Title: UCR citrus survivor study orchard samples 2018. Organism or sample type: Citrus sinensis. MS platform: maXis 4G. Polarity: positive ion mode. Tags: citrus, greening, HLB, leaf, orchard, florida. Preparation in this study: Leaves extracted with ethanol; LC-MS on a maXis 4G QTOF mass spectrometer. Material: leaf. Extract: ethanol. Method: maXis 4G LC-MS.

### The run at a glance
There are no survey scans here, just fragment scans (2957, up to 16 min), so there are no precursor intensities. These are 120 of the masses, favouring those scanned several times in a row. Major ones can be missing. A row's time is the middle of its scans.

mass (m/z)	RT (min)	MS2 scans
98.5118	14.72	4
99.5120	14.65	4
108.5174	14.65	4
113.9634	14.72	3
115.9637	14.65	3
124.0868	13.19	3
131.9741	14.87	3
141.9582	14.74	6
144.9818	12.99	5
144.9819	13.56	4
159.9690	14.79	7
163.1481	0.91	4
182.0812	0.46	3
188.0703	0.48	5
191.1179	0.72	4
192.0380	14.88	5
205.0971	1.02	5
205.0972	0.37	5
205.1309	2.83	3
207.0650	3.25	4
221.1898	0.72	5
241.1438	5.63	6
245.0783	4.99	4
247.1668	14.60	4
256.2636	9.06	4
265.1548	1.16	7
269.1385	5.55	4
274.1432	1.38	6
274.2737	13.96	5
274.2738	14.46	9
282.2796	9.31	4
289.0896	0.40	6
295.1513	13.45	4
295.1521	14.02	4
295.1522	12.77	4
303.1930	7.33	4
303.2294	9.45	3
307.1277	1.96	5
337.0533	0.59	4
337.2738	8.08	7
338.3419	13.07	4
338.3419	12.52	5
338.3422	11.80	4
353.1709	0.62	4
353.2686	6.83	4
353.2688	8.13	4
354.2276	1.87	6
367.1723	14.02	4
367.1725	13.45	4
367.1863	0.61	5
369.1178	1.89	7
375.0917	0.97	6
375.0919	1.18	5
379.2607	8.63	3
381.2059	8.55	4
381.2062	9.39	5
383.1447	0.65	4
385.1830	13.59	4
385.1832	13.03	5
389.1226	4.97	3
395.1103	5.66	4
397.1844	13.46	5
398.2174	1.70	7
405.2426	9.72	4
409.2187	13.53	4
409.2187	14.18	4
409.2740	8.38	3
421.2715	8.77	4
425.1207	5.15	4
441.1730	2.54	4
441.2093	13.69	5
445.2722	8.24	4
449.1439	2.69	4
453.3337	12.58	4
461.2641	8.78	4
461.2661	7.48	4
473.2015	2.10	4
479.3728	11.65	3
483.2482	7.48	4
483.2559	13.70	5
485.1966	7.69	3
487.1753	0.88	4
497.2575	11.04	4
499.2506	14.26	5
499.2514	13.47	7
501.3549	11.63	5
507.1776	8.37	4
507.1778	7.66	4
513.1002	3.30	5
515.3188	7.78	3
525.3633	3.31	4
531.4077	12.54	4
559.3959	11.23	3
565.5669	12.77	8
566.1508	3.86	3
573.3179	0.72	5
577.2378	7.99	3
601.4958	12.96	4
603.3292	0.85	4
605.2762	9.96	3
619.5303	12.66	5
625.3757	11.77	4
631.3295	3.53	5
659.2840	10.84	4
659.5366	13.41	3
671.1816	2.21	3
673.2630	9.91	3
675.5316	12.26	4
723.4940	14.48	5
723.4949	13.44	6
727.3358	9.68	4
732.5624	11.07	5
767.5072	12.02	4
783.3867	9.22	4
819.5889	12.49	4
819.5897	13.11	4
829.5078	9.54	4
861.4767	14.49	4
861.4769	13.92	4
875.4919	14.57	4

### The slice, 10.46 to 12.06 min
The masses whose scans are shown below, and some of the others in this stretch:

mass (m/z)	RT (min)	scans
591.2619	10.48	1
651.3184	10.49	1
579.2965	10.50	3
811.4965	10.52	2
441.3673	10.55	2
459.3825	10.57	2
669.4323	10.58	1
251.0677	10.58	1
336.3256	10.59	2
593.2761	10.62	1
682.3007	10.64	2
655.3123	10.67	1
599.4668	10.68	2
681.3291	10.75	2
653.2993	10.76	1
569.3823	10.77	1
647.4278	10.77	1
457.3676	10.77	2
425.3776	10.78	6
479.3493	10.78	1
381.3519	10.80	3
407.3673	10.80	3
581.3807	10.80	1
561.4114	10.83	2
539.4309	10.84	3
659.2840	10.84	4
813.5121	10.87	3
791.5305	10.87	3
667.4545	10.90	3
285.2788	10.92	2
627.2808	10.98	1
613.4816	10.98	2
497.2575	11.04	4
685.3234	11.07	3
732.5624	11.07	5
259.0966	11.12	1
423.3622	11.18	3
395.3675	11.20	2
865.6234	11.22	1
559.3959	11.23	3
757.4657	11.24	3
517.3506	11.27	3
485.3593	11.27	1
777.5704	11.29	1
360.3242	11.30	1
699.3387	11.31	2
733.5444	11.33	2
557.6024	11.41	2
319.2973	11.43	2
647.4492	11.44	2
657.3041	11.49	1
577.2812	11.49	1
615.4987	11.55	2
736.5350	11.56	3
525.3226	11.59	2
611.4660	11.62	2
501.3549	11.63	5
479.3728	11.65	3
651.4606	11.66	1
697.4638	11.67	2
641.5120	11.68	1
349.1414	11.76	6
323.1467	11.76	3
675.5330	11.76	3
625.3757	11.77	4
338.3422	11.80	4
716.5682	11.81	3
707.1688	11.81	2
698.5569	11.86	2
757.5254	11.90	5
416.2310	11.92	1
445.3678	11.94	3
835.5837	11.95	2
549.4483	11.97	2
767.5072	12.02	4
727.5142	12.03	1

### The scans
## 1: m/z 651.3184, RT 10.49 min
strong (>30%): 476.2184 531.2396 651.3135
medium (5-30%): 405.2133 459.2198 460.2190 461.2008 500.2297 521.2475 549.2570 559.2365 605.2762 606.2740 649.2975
Losses from the precursor: C2H6O to 605.2762. Best ion formula, uncertain: C38H43N4O6+. This scan alone may not settle the call.

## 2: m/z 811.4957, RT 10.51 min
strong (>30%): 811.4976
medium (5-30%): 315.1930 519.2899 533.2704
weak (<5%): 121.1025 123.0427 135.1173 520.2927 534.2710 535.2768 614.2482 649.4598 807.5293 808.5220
Best ion formula, uncertain: C45H72NaO11+. This scan alone may not settle the call.

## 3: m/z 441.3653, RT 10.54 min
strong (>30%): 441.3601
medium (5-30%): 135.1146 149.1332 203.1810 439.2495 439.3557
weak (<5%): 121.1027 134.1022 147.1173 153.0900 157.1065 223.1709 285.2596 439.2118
Unassigned.

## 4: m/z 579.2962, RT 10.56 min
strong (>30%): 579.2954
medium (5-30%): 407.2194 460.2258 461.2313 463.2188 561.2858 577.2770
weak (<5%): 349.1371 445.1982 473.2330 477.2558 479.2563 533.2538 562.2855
Losses from the precursor: H2O to 561.2858, C2H6O to 533.2538. Best ion formula, uncertain: C35H39N4O4+. Class: Tetrapyrroles and derivatives.
Possible structures for C35H38N4O4 [M+H]+ (probability):
- C=CC1=C(C)c2cc3c(C)c(CCC(O)O)c(cc4nc(cc5[nH]c(cc1n2)c(C)c5C=C)C(C)=C4CCC(=O)O)n3C 0.14
- none of these 0.86

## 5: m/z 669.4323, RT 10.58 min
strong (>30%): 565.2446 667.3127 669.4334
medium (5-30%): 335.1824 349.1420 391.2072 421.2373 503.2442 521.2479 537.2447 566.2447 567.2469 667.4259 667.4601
Best ion formula, uncertain: C40H61O8+. This scan alone may not settle the call.

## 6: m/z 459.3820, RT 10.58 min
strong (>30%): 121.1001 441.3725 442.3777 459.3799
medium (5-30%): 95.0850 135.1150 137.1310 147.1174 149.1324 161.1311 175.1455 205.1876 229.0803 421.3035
Ion formula C30H51O3+; adduct and structure open.

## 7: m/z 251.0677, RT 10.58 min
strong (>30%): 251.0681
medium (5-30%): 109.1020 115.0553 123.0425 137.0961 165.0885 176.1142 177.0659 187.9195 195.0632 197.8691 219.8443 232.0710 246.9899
Losses from the precursor: C2H2O3 to 177.0659. Low-mass fragments fit 137.0961 C9H13O+.

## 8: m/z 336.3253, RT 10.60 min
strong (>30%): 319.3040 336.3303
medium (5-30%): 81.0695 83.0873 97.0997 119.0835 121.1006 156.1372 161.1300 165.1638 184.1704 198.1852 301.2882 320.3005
Losses from the precursor: H2O + NH3 to 301.2882. Low-mass fragments fit 165.1638 C12H21+, 121.1006 C9H13+, 81.0695 C6H9+.

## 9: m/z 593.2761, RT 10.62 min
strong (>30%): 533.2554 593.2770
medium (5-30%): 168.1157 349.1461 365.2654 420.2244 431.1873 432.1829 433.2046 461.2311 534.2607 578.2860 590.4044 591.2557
Losses from the precursor: C2H4O2 to 533.2554, C5H8O4 to 461.2311.

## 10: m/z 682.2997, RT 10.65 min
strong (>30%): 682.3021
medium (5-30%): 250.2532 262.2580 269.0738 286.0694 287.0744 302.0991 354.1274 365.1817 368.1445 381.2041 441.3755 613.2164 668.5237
C40H44NO9+; most likely C40H43NO9 as [M+H]+. No structure assigned. Class: Quinolines and derivatives. This scan alone may not settle the call.
Possible structures for C40H43NO9 [M+H]+ (probability):
- C=CC(C)(C)c1cc2c(O)c3c(c(C(C)(C)C=C)c2oc1=O)OC(C)(C)CC3c1c(OC)cc(O)c2c(=O)c3ccc(OC)c(OC)c3[nH]c12 0.39
- none of these 0.61

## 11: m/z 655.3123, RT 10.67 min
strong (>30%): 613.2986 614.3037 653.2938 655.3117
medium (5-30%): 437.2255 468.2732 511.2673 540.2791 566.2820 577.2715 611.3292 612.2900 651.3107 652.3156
Losses from the precursor: C2H2O to 613.2986.

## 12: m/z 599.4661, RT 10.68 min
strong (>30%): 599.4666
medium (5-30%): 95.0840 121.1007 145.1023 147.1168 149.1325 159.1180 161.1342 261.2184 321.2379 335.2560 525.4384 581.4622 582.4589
Best ion formula, uncertain: C38H63O5+.

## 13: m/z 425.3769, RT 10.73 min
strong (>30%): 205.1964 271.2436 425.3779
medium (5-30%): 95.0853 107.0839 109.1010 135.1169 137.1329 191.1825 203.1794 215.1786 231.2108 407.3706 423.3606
Ion formula C30H49O+; adduct and structure open.

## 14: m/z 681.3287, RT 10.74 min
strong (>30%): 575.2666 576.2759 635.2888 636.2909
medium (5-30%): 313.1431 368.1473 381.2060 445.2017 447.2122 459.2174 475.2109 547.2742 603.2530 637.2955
Best ion formula, uncertain: C39H45N4O7+.

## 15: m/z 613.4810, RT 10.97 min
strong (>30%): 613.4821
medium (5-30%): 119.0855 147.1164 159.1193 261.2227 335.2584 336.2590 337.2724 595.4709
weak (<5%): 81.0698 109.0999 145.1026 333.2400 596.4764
Best ion formula, uncertain: C39H65O5+.

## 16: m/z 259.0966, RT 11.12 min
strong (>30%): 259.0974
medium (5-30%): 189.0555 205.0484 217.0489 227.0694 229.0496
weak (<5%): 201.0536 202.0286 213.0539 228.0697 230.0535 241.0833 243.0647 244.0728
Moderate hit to Xanthoxyletin, COc1c2c(cc3oc(=O)ccc13)OC(C)(C)C=C2; C15H14O4 as [M+H]+. The formula is firmer than the structure. Belongs to Phenylpropanoids and polyketides / Coumarins and derivatives.

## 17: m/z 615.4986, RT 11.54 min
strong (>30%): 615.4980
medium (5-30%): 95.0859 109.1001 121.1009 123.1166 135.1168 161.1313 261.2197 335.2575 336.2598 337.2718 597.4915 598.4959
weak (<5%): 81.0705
Ion formula C39H67O5+; adduct and structure open. Class: Glycerolipids.

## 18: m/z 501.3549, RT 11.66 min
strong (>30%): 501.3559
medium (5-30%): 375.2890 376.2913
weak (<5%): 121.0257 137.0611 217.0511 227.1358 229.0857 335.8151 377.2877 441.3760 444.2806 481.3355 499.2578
Best ion formula, uncertain: C29H50NaO5+. Another ion of the same compound would help confirm this.

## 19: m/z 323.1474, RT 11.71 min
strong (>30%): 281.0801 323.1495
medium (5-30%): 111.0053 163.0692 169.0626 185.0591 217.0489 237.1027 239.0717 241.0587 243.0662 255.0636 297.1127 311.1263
No confident match or formula.

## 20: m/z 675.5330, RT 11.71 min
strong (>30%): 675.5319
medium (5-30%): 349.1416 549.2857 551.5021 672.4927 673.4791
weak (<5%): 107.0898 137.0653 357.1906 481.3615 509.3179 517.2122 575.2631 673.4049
No confident match or formula.

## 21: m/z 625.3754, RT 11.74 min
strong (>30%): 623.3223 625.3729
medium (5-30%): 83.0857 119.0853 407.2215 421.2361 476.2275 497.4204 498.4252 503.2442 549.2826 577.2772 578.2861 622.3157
Low-mass fragments fit 119.0853 C9H11+, 83.0857 C6H11+.

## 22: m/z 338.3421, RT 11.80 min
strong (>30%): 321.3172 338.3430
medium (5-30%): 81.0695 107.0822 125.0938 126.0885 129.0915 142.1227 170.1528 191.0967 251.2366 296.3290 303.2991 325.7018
Low-mass fragments fit 142.1227 C8H16NO+, 81.0695 C6H9+.

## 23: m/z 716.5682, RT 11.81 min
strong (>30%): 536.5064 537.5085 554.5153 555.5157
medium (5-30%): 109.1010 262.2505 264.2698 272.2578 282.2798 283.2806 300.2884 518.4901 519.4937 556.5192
Losses from the precursor: C6H10O5 to 554.5153. Ion formula C40H78NO9+; adduct and structure open.

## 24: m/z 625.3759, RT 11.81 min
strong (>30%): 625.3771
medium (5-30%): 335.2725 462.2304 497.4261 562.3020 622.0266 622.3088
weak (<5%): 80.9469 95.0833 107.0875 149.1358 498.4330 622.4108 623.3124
No confident match or formula.

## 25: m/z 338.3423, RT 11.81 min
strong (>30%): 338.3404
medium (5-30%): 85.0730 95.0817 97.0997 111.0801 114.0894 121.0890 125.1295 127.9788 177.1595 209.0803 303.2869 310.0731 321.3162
Ion formula C22H44NO+; adduct and structure open. This scan alone may not settle the call.

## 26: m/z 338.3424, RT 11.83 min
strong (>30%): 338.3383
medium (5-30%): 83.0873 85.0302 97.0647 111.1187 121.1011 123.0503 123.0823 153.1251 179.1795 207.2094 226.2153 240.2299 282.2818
Low-mass fragments fit 121.1011 C9H13+, 97.0647 C6H9O+.

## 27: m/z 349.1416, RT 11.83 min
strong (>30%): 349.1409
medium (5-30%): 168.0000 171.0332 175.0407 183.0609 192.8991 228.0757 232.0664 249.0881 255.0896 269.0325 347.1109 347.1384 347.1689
Ion formula C20H22NaO4+; adduct and structure open. Another ion of the same compound would help confirm this.

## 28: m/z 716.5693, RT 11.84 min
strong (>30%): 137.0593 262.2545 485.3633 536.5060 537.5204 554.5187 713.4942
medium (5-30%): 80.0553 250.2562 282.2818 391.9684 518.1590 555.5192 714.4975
Losses from the precursor: C6H12O6 to 536.5060. Best ion formula, uncertain: C40H78NO9+. This scan alone may not settle the call.

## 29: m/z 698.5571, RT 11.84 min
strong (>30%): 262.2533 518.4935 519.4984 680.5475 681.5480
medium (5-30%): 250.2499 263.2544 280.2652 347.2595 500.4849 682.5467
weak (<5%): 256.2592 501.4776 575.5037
Losses from the precursor: C6H12O6 to 518.4935. C40H76NO8+; most likely C40H75NO8 as [M+H]+. No structure assigned. Class: Sphingolipids. This scan alone may not settle the call.

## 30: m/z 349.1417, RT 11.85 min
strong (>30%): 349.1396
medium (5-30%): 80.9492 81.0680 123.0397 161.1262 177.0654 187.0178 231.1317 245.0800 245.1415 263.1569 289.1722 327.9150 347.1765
Ion formula C20H22NaO4+; adduct and structure open. Another ion of the same compound would help confirm this.

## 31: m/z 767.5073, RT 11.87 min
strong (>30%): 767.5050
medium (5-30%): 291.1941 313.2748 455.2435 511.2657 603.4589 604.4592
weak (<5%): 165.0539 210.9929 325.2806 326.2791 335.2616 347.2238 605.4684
Unassigned.

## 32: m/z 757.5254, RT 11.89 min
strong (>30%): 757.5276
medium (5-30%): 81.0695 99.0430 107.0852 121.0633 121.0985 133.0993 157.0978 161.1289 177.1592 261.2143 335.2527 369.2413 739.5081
Low-mass fragments fit 107.0852 C8H11+, 81.0695 C6H9+.

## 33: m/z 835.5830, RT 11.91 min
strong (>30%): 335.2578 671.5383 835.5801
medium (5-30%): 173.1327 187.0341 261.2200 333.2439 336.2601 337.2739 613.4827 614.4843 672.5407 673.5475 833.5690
Low-mass fragments fit 173.1327 C13H17+.

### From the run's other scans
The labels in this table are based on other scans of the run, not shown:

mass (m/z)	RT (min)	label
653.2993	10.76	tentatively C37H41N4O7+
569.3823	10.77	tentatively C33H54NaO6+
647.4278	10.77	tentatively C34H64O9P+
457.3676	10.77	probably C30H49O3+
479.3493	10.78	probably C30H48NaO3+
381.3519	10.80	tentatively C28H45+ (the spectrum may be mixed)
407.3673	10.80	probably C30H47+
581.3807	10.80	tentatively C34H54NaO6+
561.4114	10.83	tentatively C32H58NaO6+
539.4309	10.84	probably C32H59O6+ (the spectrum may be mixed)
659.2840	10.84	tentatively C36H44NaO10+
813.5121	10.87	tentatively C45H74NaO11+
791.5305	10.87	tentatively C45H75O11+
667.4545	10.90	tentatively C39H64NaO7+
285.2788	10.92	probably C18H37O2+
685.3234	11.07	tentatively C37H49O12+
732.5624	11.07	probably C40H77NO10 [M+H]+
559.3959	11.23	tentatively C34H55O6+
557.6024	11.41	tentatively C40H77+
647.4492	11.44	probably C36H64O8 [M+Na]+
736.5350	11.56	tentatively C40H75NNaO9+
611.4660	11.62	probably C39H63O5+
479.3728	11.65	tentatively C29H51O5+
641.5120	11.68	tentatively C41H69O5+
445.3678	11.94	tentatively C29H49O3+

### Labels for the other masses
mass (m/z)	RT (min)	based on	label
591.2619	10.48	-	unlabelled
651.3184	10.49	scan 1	tentatively C38H43N4O6+
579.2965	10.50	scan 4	tentatively C35H39N4O4+
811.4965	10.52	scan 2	tentatively C45H72NaO11+
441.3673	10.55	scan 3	unlabelled
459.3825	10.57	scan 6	probably C30H51O3+
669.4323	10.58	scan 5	tentatively C40H61O8+
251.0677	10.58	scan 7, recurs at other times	unlabelled (perhaps background, or a peak's tail)
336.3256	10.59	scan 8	unlabelled
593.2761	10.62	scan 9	unlabelled
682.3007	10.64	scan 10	probably C40H43NO9 [M+H]+
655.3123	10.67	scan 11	unlabelled
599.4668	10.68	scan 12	tentatively C38H63O5+
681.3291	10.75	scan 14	tentatively C39H45N4O7+
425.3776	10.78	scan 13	probably C30H49O+
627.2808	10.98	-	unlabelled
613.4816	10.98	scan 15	tentatively C39H65O5+
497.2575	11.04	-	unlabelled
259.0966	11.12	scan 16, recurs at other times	tentatively Xanthoxyletin or an isomer, C15H14O4 [M+H]+ (perhaps background, or a peak's tail)
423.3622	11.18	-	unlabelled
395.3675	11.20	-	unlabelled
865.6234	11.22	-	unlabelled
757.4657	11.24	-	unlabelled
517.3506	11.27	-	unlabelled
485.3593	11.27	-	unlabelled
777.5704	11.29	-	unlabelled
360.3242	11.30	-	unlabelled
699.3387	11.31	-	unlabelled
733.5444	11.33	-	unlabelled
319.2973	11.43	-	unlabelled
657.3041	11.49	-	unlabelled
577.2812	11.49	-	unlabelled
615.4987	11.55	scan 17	C39H67O5+
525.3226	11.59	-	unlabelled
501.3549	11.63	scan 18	tentatively C29H50NaO5+
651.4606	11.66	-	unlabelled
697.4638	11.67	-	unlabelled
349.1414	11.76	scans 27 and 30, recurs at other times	probably C20H22NaO4+ (perhaps background, or a peak's tail)
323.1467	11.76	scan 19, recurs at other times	unlabelled (perhaps background, or a peak's tail)
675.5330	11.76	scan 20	unlabelled
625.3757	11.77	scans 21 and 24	unlabelled
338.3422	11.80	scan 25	probably C22H44NO+
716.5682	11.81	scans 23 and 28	probably C40H78NO9+
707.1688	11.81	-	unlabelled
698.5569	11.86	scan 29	probably C40H75NO8 [M+H]+
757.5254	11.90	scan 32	unlabelled
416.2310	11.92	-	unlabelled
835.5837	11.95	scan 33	unlabelled
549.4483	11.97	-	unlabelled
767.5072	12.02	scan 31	unlabelled
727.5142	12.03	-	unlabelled